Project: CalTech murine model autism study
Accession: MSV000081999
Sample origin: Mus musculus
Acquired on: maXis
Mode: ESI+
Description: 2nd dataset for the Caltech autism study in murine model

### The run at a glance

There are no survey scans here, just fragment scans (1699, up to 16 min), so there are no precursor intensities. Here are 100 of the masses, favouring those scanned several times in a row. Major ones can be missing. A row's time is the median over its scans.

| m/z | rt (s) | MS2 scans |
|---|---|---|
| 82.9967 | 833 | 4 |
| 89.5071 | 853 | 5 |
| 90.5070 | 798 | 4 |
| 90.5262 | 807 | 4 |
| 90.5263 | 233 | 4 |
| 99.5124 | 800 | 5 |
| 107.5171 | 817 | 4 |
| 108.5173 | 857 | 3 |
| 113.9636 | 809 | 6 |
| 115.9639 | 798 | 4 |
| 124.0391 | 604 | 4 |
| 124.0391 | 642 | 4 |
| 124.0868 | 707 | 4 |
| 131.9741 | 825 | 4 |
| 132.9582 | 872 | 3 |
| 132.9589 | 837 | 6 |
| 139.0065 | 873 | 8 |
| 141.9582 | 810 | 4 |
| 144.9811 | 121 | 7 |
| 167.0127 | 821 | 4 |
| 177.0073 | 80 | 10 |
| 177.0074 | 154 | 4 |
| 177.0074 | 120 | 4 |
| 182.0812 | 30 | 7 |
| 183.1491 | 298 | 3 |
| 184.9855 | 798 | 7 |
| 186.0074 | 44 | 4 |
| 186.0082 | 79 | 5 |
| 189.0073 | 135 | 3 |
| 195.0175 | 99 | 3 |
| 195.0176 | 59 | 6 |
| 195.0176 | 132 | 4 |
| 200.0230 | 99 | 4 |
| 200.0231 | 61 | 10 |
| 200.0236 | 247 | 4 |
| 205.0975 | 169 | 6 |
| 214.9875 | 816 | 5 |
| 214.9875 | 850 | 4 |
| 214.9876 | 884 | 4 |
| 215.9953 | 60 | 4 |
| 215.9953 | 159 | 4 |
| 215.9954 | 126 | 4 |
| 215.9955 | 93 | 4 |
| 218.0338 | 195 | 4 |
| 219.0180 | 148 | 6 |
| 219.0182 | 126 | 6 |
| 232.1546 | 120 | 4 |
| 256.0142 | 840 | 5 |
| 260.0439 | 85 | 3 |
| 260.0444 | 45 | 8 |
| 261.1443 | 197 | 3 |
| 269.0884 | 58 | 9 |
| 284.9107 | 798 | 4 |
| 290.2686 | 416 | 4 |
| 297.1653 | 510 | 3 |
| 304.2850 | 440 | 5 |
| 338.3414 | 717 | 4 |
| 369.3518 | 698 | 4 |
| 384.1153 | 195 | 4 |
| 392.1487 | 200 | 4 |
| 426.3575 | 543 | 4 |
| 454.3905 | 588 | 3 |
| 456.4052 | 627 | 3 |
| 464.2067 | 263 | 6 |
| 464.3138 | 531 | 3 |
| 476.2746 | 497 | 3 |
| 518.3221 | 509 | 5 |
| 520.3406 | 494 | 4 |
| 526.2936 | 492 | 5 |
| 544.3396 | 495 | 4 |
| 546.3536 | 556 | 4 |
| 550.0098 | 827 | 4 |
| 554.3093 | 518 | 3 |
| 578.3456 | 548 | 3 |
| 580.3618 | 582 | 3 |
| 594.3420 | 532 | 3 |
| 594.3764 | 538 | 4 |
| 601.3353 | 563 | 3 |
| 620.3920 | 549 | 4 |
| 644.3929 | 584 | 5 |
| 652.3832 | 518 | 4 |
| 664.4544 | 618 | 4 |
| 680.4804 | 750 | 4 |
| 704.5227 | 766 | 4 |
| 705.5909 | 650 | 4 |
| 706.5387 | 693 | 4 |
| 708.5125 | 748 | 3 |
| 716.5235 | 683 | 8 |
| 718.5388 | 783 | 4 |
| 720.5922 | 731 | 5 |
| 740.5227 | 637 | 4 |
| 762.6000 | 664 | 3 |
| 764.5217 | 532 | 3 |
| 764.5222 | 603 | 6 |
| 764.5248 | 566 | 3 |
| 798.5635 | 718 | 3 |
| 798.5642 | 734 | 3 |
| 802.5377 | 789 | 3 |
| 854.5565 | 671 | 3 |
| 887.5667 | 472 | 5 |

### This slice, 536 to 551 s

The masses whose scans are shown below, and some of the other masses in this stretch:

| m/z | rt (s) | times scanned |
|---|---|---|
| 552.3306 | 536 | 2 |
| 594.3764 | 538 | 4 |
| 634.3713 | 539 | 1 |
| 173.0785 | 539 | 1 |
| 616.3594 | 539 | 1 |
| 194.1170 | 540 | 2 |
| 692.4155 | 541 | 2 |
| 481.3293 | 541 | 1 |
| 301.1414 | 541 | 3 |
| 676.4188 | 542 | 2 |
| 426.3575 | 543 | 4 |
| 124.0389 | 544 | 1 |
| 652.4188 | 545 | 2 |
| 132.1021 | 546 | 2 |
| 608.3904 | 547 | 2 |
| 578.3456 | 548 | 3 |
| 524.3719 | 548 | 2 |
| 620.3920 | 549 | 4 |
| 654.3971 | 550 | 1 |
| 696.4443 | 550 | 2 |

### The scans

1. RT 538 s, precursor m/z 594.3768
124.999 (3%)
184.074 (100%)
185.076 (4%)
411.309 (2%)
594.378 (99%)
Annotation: Tentatively the lipid PC 21:1;O (C29H56NO9P, [M+H]+).

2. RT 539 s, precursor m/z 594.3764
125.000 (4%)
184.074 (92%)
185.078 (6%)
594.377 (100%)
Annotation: Tentatively the lipid PC 21:1;O (C29H56NO9P, [M+H]+).
Fragment ions: 125.000 C2H6O4P+ | 184.074 C5H15NO4P+ | 594.377 C29H57NO9P+ (precursor)

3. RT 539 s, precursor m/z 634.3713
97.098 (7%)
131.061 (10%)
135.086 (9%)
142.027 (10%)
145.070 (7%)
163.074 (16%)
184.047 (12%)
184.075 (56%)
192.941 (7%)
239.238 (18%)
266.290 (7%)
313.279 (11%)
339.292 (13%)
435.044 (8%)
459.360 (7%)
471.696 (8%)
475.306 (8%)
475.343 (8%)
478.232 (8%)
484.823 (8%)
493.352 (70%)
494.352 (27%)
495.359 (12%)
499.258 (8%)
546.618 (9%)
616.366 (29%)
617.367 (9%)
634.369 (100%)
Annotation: Ion formula probably C31H57NO10P+. Likely class: Glycerophospholipids.
Fragment ions: 163.074 C10H11O2+ | 184.075 C12H10NO+ | 239.238 C16H31O+ | 459.360 C26H52O4P+ (loss of C5H5NO6) | 475.343 C29H47O5+ | 493.352 C29H49O6+ (loss of C2H8NO4P) | 634.369 C31H57NO10P+ (precursor)

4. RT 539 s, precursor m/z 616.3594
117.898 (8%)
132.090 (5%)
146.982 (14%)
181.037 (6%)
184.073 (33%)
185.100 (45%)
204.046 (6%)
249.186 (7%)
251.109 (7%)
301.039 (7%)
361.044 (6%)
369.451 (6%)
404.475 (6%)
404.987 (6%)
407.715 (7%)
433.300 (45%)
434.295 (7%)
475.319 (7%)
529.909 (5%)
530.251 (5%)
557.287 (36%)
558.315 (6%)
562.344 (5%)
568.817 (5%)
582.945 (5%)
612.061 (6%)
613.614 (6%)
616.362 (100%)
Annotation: Comes out with scan 1, and together they fit one molecule, C29H56NO9P, as [M+H]+ there and [M+Na]+ here. The ion is then C29H56NNaO9P+.
Fragment ions: 146.982 C2H5NaO4P+ | 204.046 C5H11NNaO6+ | 249.186 C16H25O2+ | 530.251 C23H42NNaO9P+ (loss of C6H14) | 557.287 C26H47NaO9P+ (loss of C3H9N) | 562.344 C26H54NNaO8P+ (loss of C3H2O) | 616.362 C29H56NNaO9P+ (precursor)

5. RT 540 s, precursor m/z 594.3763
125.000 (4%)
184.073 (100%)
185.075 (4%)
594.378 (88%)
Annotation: Tentatively the lipid PC 21:1;O (C29H56NO9P, [M+H]+).
Fragment ions: 184.073 C5H15NO4P+ | 594.378 C29H57NO9P+ (precursor)

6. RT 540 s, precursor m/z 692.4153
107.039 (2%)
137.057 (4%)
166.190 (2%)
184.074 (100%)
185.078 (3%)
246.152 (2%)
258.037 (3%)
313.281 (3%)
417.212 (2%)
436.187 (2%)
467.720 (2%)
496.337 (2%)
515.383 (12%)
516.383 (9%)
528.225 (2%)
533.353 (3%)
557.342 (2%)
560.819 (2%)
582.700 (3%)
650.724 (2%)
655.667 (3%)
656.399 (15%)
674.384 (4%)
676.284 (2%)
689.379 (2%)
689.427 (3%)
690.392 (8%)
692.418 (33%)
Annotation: Probably PC 26:3;O3, C34H62NO11P, as [M+H]+. A better scan would help confirm this.
Fragment ions: 184.074 C5H15NO4P+ | 515.383 C29H56O5P+ (loss of C5H7NO6) | 516.383 C28H55NO5P+ (loss of C6H8O6) | 692.418 C34H63NO11P+ (precursor)

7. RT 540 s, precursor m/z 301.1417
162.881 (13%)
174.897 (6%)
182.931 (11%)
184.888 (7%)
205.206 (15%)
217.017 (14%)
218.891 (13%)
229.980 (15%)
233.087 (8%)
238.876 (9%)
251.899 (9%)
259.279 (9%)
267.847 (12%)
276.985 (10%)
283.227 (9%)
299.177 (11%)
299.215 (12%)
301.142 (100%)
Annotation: The ion is C16H22NaO4+. Another ion of the same compound would help confirm this. Much of the strong signal is not assigned to this ion.

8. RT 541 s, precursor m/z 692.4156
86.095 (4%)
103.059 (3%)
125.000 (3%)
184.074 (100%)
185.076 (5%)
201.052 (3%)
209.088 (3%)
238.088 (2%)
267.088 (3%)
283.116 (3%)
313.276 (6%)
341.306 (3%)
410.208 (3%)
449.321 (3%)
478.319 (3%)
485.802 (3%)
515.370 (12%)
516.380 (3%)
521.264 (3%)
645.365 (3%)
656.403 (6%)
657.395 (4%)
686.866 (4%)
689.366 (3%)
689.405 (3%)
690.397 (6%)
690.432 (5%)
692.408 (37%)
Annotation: Probably PC 26:3;O3, C34H62NO11P, as [M+H]+.
Fragment ions: 184.074 C5H15NO4P+ | 692.408 C34H63NO11P+ (precursor)

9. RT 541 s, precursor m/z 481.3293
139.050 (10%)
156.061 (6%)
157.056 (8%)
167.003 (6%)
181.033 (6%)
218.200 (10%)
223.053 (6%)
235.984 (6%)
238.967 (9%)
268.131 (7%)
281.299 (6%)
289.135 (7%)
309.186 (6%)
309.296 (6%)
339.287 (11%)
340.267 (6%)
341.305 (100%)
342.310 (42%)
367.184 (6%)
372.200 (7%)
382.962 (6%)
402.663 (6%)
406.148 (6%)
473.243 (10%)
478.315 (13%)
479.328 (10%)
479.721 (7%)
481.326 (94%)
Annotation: Ion formula probably C29H46NaO4+. Another ion of the same compound would help confirm this.
Fragment ions: 341.305 C21H41O3+ (loss of C8H5NaO) | 481.326 C29H46NaO4+ (precursor)

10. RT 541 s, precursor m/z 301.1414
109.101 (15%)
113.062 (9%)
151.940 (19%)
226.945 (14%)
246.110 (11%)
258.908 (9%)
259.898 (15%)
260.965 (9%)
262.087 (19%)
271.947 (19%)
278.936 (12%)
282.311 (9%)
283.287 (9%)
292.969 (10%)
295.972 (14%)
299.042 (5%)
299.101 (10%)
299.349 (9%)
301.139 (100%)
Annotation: The ion is C16H22NaO4+. Another ion of the same compound would help confirm this. Much of the strong signal is not assigned to this ion.

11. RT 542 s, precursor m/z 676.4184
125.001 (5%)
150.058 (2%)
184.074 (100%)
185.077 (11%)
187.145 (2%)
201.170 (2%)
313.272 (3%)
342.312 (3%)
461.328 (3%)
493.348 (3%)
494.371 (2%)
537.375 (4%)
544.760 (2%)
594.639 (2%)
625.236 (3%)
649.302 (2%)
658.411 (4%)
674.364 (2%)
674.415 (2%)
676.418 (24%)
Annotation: Probably PC 26:3;O2, C34H62NO10P, as [M+H]+.
Fragment ions: 658.411 C34H61NO9P+ (loss of H2O)

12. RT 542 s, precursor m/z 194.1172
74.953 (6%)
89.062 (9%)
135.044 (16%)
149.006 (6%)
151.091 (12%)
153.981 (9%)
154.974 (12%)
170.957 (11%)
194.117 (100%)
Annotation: Ion formula probably C11H16NO2+.

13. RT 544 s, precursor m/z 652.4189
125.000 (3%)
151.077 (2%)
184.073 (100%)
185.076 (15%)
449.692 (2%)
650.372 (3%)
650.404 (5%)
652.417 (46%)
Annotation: Tentatively the lipid PC 24:1;O2 (C32H62NO10P, [M+H]+).
Fragment ions: 184.073 C5H15NO4P+ | 652.417 C32H63NO10P+ (precursor)

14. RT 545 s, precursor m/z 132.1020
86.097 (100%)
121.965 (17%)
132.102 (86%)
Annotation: Ion formula probably C6H14NO2+. A better scan would help confirm this.
Structure candidates for C6H13NO2 [M+H]+, most likely first: 10% Isoleucine, CCC(C)C(N)C(=O)O | 3% Leucine, CC(C)CC(N)C(=O)O | 87% other
Fragment ions: 86.097 C5H12N+ (loss of CH2O2) | 132.102 C6H14NO2+ (precursor)

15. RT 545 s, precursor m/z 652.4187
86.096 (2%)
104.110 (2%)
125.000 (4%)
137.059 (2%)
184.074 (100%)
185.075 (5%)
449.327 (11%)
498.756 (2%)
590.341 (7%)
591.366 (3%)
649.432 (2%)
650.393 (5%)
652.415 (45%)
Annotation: Tentatively the lipid PC 24:1;O2 (C32H62NO10P, [M+H]+).
Fragment ions: 125.000 C2H6O4P+ | 184.074 C5H15NO4P+ | 590.341 C29H53NO9P+ | 652.415 C32H63NO10P+ (precursor)

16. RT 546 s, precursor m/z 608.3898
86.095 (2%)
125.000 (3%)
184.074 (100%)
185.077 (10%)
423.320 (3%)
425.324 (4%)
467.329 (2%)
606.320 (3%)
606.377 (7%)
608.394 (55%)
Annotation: Tentatively the lipid PC 22:1;O (C30H58NO9P, [M+H]+).

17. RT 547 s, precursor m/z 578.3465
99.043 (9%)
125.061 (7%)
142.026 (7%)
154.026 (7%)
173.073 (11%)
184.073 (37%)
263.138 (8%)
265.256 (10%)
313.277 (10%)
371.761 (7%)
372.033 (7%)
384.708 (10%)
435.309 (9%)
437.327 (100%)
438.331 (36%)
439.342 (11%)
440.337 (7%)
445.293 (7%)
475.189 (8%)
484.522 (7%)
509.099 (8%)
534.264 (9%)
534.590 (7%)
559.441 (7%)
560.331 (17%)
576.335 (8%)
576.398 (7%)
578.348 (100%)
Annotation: Ion formula probably C28H53NO9P+. Likely class: Glycerophospholipids.
Fragment ions: 99.043 C5H7O2+ | 125.061 C7H9O2+ | 142.026 C2H9NO4P+ | 154.026 C3H9NO4P+ | 184.073 C5H15NO4P+ | 263.138 C12H24O4P+ | 435.309 C26H43O5+ | 437.327 C26H45O5+ (loss of C2H8NO4P) | 439.342 C26H47O5+ (loss of C2H6NO4P) | 560.331 C28H51NO8P+ (loss of H2O) | 578.348 C28H53NO9P+ (precursor)

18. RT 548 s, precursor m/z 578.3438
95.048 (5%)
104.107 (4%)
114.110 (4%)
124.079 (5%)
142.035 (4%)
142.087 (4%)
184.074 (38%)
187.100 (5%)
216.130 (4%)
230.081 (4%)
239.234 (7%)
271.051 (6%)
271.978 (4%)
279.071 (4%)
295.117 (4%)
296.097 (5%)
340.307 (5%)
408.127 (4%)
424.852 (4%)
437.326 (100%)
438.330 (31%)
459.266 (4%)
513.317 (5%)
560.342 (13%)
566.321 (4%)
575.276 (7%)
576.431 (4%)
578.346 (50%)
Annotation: Ion formula probably C28H53NO9P+. Likely class: Glycerophospholipids.
Fragment ions: 95.048 C6H7O+ | 142.035 C2H8NO6+ | 142.087 C7H12NO2+ | 271.051 C15H12O3P+ | 295.117 C15H19O6+ | 437.326 C26H45O5+ (loss of C2H8NO4P) | 513.317 C24H50O9P+ (loss of C4H3N) | 578.346 C28H53NO9P+ (precursor)

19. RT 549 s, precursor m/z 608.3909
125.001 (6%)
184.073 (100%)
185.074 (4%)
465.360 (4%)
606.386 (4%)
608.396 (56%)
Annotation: Ion formula probably C30H59NO9P+. Likely class: Glycerophospholipids.
Fragment ions: 125.001 C2H6O4P+ | 184.073 C5H15NO4P+ | 465.360 C28H49O5+ | 608.396 C30H59NO9P+ (precursor)

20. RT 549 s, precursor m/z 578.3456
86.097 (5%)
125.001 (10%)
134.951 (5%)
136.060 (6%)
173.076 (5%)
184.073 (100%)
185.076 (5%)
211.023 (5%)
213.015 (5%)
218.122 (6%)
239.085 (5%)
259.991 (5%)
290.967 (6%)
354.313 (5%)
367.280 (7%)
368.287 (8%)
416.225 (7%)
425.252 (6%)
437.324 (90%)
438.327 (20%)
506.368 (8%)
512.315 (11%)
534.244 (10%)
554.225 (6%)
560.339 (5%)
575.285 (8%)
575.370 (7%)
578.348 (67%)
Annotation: Ion formula probably C28H53NO9P+. Likely class: Glycerophospholipids.
Fragment ions: 86.097 C5H12N+ | 136.060 C4H10NO4+ | 184.073 C5H15NO4P+ | 211.023 C9H7O6+ | 213.015 C5H10O7P+ | 239.085 C19H11+ | 354.313 C25H40N+ | 437.324 C26H45O5+ (loss of C2H8NO4P) | 512.315 C27H47NO6P+ | 578.348 C28H53NO9P+ (precursor)

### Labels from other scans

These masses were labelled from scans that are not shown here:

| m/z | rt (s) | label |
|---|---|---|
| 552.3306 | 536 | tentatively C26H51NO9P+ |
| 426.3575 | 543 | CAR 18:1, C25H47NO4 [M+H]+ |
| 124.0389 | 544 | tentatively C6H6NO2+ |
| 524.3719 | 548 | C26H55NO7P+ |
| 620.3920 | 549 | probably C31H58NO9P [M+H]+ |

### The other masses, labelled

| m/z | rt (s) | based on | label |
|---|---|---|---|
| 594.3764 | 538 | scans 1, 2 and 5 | tentatively PC 21:1;O, C29H56NO9P [M+H]+ |
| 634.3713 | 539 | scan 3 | tentatively C31H57NO10P+ |
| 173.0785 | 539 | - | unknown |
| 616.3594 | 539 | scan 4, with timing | probably [M+Na]+ of the molecule that gives 594.3764 (tentatively PC 21:1;O) |
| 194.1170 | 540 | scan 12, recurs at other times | tentatively C11H16NO2+ (perhaps background, or a peak's tail) |
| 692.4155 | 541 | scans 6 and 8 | likely PC 26:3;O3, C34H62NO11P [M+H]+ |
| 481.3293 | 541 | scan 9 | tentatively C29H46NaO4+ |
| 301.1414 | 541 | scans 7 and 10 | probably C16H22NaO4+ (the spectrum may be mixed) |
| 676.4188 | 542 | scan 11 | likely PC 26:3;O2, C34H62NO10P [M+H]+ |
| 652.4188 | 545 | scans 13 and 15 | tentatively PC 24:1;O2, C32H62NO10P [M+H]+ |
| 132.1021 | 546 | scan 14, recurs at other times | tentatively C6H14NO2+ (perhaps background, or a peak's tail) |
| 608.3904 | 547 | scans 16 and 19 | tentatively PC 22:1;O, C30H58NO9P [M+H]+ |
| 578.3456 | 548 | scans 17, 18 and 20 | tentatively C28H53NO9P+ |
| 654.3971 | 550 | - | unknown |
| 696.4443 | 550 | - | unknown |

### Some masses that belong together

- At 538 s, 2 masses probably come from one molecule, tentatively PC 21:1;O (C29H56NO9P): 594.3764 [M+H]+ and 616.3594 [M+Na]+.